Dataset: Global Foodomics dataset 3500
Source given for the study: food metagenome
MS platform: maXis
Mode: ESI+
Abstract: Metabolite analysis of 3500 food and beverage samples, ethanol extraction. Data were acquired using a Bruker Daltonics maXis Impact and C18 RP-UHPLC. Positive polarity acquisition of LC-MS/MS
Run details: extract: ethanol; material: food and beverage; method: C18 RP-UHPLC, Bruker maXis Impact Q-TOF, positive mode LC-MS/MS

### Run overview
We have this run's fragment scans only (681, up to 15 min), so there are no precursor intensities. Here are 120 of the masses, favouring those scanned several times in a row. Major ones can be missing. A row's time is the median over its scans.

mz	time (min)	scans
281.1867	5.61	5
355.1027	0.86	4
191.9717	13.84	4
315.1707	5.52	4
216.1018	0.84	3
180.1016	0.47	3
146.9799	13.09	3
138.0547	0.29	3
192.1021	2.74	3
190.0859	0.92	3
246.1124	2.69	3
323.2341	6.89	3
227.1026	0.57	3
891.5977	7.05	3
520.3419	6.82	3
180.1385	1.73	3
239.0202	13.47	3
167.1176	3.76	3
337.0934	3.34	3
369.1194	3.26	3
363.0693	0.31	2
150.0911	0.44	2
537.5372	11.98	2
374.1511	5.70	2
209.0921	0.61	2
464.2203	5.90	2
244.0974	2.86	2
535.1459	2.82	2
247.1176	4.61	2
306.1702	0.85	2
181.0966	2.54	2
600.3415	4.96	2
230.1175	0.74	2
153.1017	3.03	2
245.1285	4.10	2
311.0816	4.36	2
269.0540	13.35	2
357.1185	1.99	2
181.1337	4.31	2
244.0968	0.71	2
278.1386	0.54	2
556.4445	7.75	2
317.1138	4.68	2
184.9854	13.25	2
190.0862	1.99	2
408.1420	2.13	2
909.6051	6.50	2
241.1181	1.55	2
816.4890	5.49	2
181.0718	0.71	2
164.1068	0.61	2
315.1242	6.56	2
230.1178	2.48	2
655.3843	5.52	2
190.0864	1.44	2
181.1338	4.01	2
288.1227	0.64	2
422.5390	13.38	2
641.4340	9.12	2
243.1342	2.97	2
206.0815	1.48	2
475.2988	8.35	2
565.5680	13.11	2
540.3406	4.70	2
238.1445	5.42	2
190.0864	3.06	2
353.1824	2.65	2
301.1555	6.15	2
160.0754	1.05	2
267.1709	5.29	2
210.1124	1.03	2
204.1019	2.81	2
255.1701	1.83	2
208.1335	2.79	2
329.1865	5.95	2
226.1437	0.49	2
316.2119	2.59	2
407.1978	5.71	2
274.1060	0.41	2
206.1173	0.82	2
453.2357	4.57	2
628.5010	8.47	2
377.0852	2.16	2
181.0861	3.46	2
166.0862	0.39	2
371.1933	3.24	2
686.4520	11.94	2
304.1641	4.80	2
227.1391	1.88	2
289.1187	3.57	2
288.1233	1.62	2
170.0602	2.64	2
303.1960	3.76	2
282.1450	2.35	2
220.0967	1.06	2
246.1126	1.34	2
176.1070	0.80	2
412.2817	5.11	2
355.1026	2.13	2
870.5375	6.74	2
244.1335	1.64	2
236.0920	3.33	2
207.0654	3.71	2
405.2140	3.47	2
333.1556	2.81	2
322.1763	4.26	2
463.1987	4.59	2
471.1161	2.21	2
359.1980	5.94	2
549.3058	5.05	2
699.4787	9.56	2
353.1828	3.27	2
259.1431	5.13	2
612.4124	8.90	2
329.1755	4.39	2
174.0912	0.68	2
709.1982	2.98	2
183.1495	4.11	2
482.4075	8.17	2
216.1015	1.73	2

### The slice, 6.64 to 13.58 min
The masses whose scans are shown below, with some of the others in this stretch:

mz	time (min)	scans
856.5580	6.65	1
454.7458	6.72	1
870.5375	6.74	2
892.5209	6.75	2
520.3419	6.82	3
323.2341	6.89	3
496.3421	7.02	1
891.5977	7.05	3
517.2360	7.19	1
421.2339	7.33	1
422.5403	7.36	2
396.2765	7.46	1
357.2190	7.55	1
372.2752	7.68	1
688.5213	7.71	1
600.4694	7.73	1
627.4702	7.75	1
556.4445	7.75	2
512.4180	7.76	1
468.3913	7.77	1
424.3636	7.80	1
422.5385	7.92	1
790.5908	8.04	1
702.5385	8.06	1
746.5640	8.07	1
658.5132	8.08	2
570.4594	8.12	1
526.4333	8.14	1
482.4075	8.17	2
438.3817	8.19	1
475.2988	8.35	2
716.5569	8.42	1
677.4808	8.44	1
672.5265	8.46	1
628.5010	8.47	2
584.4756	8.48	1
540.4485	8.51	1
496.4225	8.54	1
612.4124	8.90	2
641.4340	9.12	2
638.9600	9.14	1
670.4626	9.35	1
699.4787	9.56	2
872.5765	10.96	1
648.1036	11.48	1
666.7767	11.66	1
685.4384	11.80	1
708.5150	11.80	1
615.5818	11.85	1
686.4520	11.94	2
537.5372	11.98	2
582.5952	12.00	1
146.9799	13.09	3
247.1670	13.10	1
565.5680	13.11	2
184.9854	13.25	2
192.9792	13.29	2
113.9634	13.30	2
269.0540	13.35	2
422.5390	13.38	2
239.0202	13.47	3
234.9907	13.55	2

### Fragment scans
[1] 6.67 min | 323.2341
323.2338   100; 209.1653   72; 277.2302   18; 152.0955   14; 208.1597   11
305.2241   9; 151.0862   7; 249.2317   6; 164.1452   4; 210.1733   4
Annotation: Candidate ion formulas, none certain: C18H31N2O3+ 0.80; C16H36O4P+ 0.16. If right, neutral C18H30N2O3, [M+H]+. If C18H31N2O3+: peaks explained: 249.2317 C16H29N2+, 209.1653 C12H21N2O+, 151.0862 C8H11N2O+.

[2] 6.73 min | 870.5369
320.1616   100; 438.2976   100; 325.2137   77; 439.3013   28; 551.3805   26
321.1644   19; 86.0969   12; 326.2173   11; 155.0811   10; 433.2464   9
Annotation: Best ion formula, uncertain: C45H72N7O10+.
Fragment ions: 155.0811: C7H11N2O2+; 86.0969: C5H12N+

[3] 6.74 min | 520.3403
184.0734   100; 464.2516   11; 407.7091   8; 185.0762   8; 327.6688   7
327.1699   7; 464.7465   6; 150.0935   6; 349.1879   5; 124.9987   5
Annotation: Likely formula C26H50NO7P ([M+H]+, ion C26H51NO7P+). Class: Glycerophospholipids. This scan alone may not settle the call.
Fragment ions: 184.0734: C5H15NO4P+; 124.9987: C2H6O4P+

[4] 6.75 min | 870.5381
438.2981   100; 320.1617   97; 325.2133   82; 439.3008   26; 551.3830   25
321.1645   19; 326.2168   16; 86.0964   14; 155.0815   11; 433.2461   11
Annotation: Best ion formula, uncertain: C45H72N7O10+.
Fragment ions: 155.0815: C7H11N2O2+; 86.0964: C5H12N+

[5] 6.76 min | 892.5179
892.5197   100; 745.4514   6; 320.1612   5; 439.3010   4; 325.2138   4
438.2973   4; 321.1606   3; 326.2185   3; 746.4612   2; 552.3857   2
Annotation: Best ion formula, uncertain: C45H71N7NaO10+. This scan alone may not settle the call.

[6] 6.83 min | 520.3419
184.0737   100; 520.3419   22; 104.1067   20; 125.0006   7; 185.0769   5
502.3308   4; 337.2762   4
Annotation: [M+H]+ of LPC 18:2, C26H50NO7P (rule-based lipid annotation).
Fragment ions: 520.3419: precursor; 184.0737: C5H15NO4P+; 125.0006: C2H6O4P+; 104.1067: C5H14NO+

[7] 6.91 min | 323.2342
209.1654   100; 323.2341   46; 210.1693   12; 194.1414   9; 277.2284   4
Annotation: Best ion formula, uncertain: C18H31N2O3+.
Fragment ions: 323.2341: precursor; 209.1654: C12H21N2O+

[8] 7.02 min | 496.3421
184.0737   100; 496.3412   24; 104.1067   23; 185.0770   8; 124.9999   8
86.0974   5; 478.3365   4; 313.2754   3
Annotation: lysophosphatidylcholine; LPC 16:0; C24H50NO7P; [M+H]+. Branching and the place of the chain on the backbone are not determined.
Fragment ions: 496.3412: precursor; 184.0737: C5H15NO4P+; 124.9999: C2H6O4P+; 104.1067: C5H14NO+

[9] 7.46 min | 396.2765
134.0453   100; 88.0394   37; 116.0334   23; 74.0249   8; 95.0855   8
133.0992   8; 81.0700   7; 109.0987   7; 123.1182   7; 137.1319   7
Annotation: Likely formula C22H37NO5 ([M+H]+, ion C22H38NO5+). Class: Carboxylic acids and derivatives.
Fragment ions: 137.1319: C10H17+; 134.0453: C4H8NO4+; 116.0334: C4H6NO3+; 95.0855: C7H11+; 88.0394: C3H6NO2+; 81.0700: C6H9+

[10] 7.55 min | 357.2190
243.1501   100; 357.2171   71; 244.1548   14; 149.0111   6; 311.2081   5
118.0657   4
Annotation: Candidate ion formulas, none certain: C21H29N2O3+ 0.15.

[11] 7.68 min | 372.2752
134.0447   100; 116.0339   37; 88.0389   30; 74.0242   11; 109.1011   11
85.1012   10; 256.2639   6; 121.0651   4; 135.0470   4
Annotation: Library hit: CCCCCCCCCCCCCCCC(=O)NC(CC(=O)O)C(=O)O; C20H37NO5; [M+H]+. Branching and double-bond position are not determined by this spectrum.
Fragment ions: 256.2639: C16H34NO+; 134.0447: C4H8NO4+; 116.0339: C4H6NO3+; 109.1011: C8H13+; 88.0389: C3H6NO2+; 85.1012: C6H13+

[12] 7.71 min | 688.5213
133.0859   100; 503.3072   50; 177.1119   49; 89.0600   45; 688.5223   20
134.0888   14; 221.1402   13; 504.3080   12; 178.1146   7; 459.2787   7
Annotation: Likely formula C34H70O12 ([M+NH4]+, ion C34H74NO12+). Class: Organooxygen compounds.
Fragment ions: 688.5223: precursor; 503.3072: C22H47O12+; 459.2787: C20H43O11+; 221.1402: C13H19NO2+•; 177.1119: C8H17O4+; 133.0859: C6H13O3+; 89.0600: C4H9O2+
Possible structures for C34H70O12 [M+NH4]+ (probability): 0.36 CCCCCCCCCCCCOCCOCCOCCOCCOCCOCCOCCOCCOCCOCCOCCO; 0.04 CCCCCCCCCCC(C)OCCOCCOCCOCCOCCOCCOCCOCCOCCOCCOCCO (in silico); 0.60 none of these

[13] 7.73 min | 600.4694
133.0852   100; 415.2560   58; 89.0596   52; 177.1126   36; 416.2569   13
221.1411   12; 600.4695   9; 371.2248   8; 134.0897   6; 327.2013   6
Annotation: Likely Polidocanol, CCCCCCCCCCCCOCCOCCOCCOCCOCCOCCOCCOCCOCCO or a close isomer (C30H62O10, [M+NH4]+). Class: Organooxygen compounds.
Fragment ions: 600.4695: precursor; 327.2013: C14H31O8+; 221.1411: C13H19NO2+•; 177.1126: C8H17O4+; 133.0852: C6H13O3+; 89.0596: C4H9O2+

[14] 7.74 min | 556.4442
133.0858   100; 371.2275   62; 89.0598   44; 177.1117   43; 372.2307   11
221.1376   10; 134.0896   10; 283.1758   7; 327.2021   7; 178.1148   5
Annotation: Tentatively Octaethylene glycol monododecyl ether, CCCCCCCCCCCCOCCOCCOCCOCCOCCOCCOCCOCCO or a related isomer (C28H58O9, [M+NH4]+). Class: Organooxygen compounds.
Fragment ions: 371.2275: C16H35O9+; 327.2021: C14H31O8+; 283.1758: C12H27O7+; 221.1376: C10H21O5+; 177.1117: C8H17O4+; 133.0858: C6H13O3+; 89.0598: C4H9O2+

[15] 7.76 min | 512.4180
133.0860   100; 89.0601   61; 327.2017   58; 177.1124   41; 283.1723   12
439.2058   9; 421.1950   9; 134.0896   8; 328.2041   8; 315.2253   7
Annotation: Likely formula C26H54O8 ([M+NH4]+, ion C26H58NO8+). Class: Organooxygen compounds.
Fragment ions: 327.2017: C14H31O8+; 177.1124: C8H17O4+; 133.0860: C6H13O3+; 89.0601: C4H9O2+
Possible structures for C26H54O8 [M+NH4]+ (probability): 0.38 Dodecylheptaglycol, CCCCCCCCCCCCOCCOCCOCCOCCOCCOCCOCCO; 0.04 CCCCCCCCCCC(C)OCCOCCOCCOCCOCCOCCOCCO (in silico); 0.04 CCCCCCCC(CCCC)OCCOCCOCCOCCOCCOCCOCCO; 0.54 none of these

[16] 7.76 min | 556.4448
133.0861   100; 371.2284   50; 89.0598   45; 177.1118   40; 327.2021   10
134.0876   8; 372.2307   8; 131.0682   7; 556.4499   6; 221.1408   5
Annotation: Likely Octaethylene glycol monododecyl ether, CCCCCCCCCCCCOCCOCCOCCOCCOCCOCCOCCOCCO or a close isomer (C28H58O9, [M+NH4]+). Class: Organooxygen compounds.
Fragment ions: 371.2284: C16H35O9+; 327.2021: C14H31O8+; 177.1118: C8H17O4+; 133.0861: C6H13O3+; 89.0598: C4H9O2+

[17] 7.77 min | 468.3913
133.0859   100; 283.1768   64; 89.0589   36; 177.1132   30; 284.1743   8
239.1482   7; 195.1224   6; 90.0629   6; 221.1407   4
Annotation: Likely formula C24H50O7 ([M+NH4]+, ion C24H54NO7+). Class: Organooxygen compounds.
Fragment ions: 239.1482: C10H23O6+; 195.1224: C8H19O5+

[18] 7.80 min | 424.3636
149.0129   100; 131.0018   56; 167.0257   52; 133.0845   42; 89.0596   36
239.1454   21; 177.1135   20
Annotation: Best ion formula, uncertain: C22H50NO6+. This spectrum alone may not be enough to confirm it. Some main peaks are unassigned, so the spectrum may be mixed.

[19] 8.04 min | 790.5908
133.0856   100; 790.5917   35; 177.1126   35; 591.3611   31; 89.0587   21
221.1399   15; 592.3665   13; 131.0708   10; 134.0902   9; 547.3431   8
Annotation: Likely formula C39H80O14 ([M+NH4]+, ion C39H84NO14+). Class: Organooxygen compounds.
Fragment ions: 790.5917: precursor; 591.3611: C26H55O14+; 221.1399: C13H19NO2+•; 177.1126: C8H17O4+; 133.0856: C6H13O3+; 131.0708: C6H11O3+; 89.0587: C4H9O2+

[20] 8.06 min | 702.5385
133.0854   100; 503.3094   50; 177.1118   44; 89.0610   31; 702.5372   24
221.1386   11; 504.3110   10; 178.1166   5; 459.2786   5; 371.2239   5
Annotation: Best ion formula, uncertain: C35H76NO12+.
Fragment ions: 702.5372: precursor; 459.2786: C20H43O11+; 221.1386: C10H21O5+; 177.1118: C8H17O4+; 133.0854: C6H13O3+
Possible structures for C35H72O12 [M+NH4]+ (probability): 0.26 CCCCCCCCCCCCCOCCOCCOCCOCCOCCOCCOCCOCCOCCOCCOCCO; 0.04 CCCCCCCCCCCC(C)OCCOCCOCCOCCOCCOCCOCCOCCOCCOCCOCCO (in silico); 0.70 none of these

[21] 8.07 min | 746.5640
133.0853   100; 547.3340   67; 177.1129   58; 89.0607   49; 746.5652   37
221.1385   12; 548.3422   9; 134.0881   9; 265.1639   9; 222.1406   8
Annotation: Best ion formula, uncertain: C37H80NO13+. Class: Organooxygen compounds.
Fragment ions: 746.5652: precursor; 547.3340: C24H51O13+; 265.1639: C12H25O6+; 221.1385: C10H21O5+; 177.1129: C8H17O4+; 133.0853: C6H13O3+
Possible structures for C37H76O13 [M+NH4]+ (probability): 0.16 CCCCCCCCCCCCCOCCOCCOCCOCCOCCOCCOCCOCCOCCOCCOCCOCCO; 0.06 CCCCCCCCCCCC(C)OCCOCCOCCOCCOCCOCCOCCOCCOCCOCCOCCOCCO (in silico); 0.78 none of these

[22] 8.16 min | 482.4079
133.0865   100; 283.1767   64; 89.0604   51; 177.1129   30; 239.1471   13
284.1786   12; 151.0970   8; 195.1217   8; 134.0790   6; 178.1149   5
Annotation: Likely formula C25H52O7 ([M+NH4]+, ion C25H56NO7+). Class: Organooxygen compounds.
Fragment ions: 195.1217: C8H19O5+; 151.0970: C6H15O4+
Possible structures for C25H52O7 [M+NH4]+ (probability): 0.24 CCCCCCCCCCCCCOCCOCCOCCOCCOCCOCCO; 0.08 CCCCCCCCCCCC(C)OCCOCCOCCOCCOCCOCCO (in silico); 0.68 none of these

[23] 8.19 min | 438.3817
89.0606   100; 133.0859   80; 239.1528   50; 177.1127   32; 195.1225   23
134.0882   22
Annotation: Likely formula C23H48O6 ([M+NH4]+, ion C23H52NO6+). Class: Organooxygen compounds.
Fragment ions: 195.1225: C8H19O5+
Possible structures for C23H48O6 [M+NH4]+ (probability): 0.13 2-[2-[2-[2-(2-tridecoxyethoxy)ethoxy]ethoxy]ethoxy]ethanol, CCCCCCCCCCCCCOCCOCCOCCOCCOCCO; 0.08 CCCCCCCCCCCC(C)OCCOCCOCCOCCOCCO (in silico); 0.03 CCCCCCCC(CCCCC)OCCOCCOCCOCCOCCO; 0.76 none of these

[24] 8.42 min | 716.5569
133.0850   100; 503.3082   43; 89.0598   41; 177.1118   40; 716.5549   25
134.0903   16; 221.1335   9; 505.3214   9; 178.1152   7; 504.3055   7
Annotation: Likely formula C36H74O12 ([M+NH4]+, ion C36H78NO12+). Class: Organooxygen compounds.
Fragment ions: 716.5549: precursor; 503.3082: C22H47O12+; 221.1335: C17H17+; 177.1118: C8H17O4+; 133.0850: C6H13O3+; 89.0598: C4H9O2+
Possible structures for C36H74O12 [M+NH4]+ (probability): 0.46 CCCCCCCCCCCCCCOCCOCCOCCOCCOCCOCCOCCOCCOCCOCCOCCO; 0.54 none of these

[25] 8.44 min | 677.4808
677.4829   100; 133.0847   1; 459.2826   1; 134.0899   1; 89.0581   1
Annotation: Ion formula C34H70NaO11+; adduct and structure open. This ion alone may not settle the call.

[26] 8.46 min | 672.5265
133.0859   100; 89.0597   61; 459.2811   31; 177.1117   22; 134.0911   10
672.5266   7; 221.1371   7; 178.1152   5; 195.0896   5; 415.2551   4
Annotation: Likely formula C34H70O11 ([M+NH4]+, ion C34H74NO11+). Class: Organooxygen compounds.
Fragment ions: 672.5266: precursor; 459.2811: C20H43O11+; 221.1371: C10H21O5+; 177.1117: C8H17O4+; 133.0859: C6H13O3+; 89.0597: C4H9O2+
Possible structures for C34H70O11 [M+NH4]+ (probability): 0.28 CCCCCCCCCCCCCCOCCOCCOCCOCCOCCOCCOCCOCCOCCOCCO; 0.05 CCCCCCCCCCCCC(C)OCCOCCOCCOCCOCCOCCOCCOCCOCCOCCO (in silico); 0.67 none of these

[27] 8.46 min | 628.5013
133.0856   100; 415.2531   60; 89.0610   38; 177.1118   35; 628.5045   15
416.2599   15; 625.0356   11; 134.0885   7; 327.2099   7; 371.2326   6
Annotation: Likely formula C32H66O10 ([M+NH4]+, ion C32H70NO10+). Class: Organooxygen compounds.
Fragment ions: 628.5045: precursor; 415.2531: C18H39O10+; 177.1118: C8H17O4+; 133.0856: C6H13O3+
Possible structures for C32H66O10 [M+NH4]+ (probability): 0.29 CCCCCCCCCCCCCCOCCOCCOCCOCCOCCOCCOCCOCCOCCO; 0.04 CCCCCCCCCCCCC(C)OCCOCCOCCOCCOCCOCCOCCOCCOCCO (in silico); 0.67 none of these

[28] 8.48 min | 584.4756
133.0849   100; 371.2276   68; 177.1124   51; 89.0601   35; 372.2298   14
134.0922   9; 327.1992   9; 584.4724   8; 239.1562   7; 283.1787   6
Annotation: Best ion formula, uncertain: C30H66NO9+. Class: Organooxygen compounds.
Fragment ions: 584.4724: precursor; 371.2276: C16H35O9+; 327.1992: C14H31O8+; 177.1124: C8H17O4+; 133.0849: C6H13O3+; 89.0601: C4H9O2+
Possible structures for C30H62O9 [M+NH4]+ (probability): 0.47 CCCCCCCCCCCCCCOCCOCCOCCOCCOCCOCCOCCOCCO; 0.53 none of these

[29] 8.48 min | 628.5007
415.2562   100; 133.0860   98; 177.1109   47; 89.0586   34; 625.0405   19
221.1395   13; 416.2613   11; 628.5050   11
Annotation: Likely formula C32H66O10 ([M+NH4]+, ion C32H70NO10+). Class: Organooxygen compounds.
Fragment ions: 628.5050: precursor; 221.1395: C13H19NO2+•; 177.1109: C8H17O4+; 133.0860: C6H13O3+; 89.0586: C4H9O2+
Possible structures for C32H66O10 [M+NH4]+ (probability): 0.28 CCCCCCCCCCCCCCOCCOCCOCCOCCOCCOCCOCCOCCOCCO; 0.04 CCCCCCCCCCCCC(C)OCCOCCOCCOCCOCCOCCOCCOCCOCCO (in silico); 0.68 none of these

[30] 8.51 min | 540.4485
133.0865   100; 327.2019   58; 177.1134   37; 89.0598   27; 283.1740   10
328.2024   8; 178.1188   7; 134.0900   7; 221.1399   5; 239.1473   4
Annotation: Tentatively CCCCCCCCCCCCCCOCCOCCOCCOCCOCCOCCOCCO or a related isomer (C28H58O8, [M+NH4]+). Class: Organooxygen compounds.
Fragment ions: 327.2019: C14H31O8+; 283.1740: C12H27O7+; 239.1473: C10H23O6+

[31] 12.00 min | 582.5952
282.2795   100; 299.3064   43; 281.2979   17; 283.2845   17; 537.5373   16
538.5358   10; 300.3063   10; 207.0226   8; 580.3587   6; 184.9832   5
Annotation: Likely N-[2-(hexadecanoylamino)ethyl]octadecanamide, CCCCCCCCCCCCCCCCCC(=O)NCCNC(=O)CCCCCCCCCCCCCCC or a close isomer (C36H72N2O2, [M+NH4]+).
Fragment ions: 537.5373: C34H69N2O2+ loss of C2H7N; 299.3064: C18H39N2O+; 282.2795: C18H36NO+

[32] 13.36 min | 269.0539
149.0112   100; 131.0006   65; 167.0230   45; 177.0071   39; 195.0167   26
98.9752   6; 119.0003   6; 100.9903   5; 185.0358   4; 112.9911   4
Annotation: Likely metal adduct ion.

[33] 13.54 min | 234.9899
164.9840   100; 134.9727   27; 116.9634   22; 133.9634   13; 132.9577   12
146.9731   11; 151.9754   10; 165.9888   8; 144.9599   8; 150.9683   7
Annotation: Likely inorganic or metal-containing ion.

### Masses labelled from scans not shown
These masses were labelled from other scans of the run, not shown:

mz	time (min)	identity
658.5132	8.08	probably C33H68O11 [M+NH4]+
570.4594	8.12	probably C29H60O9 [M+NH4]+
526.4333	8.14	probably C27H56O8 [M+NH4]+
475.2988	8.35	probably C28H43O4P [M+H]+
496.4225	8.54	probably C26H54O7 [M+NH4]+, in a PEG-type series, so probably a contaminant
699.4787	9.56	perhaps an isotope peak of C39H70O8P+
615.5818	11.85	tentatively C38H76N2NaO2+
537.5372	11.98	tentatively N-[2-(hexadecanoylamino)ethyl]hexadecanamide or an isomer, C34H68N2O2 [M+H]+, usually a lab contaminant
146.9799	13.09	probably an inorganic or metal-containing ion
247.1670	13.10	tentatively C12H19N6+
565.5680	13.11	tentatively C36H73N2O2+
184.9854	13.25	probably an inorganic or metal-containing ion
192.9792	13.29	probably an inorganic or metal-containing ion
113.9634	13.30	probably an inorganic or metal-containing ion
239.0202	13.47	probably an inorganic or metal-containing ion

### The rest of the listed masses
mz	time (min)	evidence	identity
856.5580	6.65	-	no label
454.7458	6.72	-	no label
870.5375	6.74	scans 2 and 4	tentatively C45H72N7O10+
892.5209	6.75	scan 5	tentatively C45H71N7NaO10+
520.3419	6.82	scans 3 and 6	LPC 18:2, C26H50NO7P [M+H]+
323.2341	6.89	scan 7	tentatively C18H31N2O3+
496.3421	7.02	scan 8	LPC 16:0, C24H50NO7P [M+H]+
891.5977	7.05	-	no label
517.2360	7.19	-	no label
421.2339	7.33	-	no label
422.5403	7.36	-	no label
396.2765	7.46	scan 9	probably C22H37NO5 [M+H]+
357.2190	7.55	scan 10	no label
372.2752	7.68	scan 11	putatively CCCCCCCCCCCCCCCC(=O)NC(CC(=O)O)C(=O)O or an isomer, C20H37NO5 [M+H]+
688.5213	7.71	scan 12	probably C34H70O12 [M+NH4]+
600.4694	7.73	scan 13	likely Polidocanol or an isomer, C30H62O10 [M+NH4]+, usually a lab contaminant
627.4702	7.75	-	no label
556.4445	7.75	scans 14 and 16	likely Octaethylene glycol monododecyl ether or an isomer, C28H58O9 [M+NH4]+, usually a lab contaminant
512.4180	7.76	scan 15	probably C26H54O8 [M+NH4]+, in a PEG-type series, so probably a contaminant
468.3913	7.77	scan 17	probably C24H50O7 [M+NH4]+, in a PEG-type series, so probably a contaminant
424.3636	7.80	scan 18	tentatively C22H50NO6+ (the spectrum may be mixed), in a PEG-type series, so probably a contaminant
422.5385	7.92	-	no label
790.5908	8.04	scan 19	probably C39H80O14 [M+NH4]+
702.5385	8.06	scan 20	tentatively C35H76NO12+
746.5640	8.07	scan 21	tentatively C37H80NO13+
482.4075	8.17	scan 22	probably C25H52O7 [M+NH4]+
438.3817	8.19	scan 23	probably C23H48O6 [M+NH4]+
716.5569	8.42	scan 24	probably C36H74O12 [M+NH4]+, in a PEG-type series, so probably a contaminant
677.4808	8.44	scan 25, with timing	probably [M+Na]+ of the molecule that gives 672.5265 (C34H70O11), in a PEG-type series, so probably a contaminant
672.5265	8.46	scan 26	probably C34H70O11 [M+NH4]+, in a PEG-type series, so probably a contaminant
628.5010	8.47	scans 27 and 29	probably C32H66O10 [M+NH4]+, in a PEG-type series, so probably a contaminant
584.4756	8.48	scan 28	tentatively C30H66NO9+, in a PEG-type series, so probably a contaminant
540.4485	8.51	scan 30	tentatively CCCCCCCCCCCCCCOCCOCCOCCOCCOCCOCCOCCO or an isomer, C28H58O8 [M+NH4]+, usually a lab contaminant
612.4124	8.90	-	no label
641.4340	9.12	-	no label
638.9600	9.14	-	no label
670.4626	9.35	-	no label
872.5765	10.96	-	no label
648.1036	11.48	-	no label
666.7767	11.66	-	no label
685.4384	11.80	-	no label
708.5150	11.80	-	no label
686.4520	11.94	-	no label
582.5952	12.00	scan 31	likely N-[2-(hexadecanoylamino)ethyl]octadecanamide or an isomer, C36H72N2O2 [M+NH4]+, usually a lab contaminant
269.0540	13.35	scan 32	probably a metal adduct ion
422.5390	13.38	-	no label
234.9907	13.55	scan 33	probably an inorganic or metal-containing ion

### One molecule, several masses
- At 8.46 min, 2 masses probably come from one molecule, C34H70O11, in a PEG-type series, so probably a contaminant: 672.5265 [M+NH4]+ and 677.4808 [M+Na]+.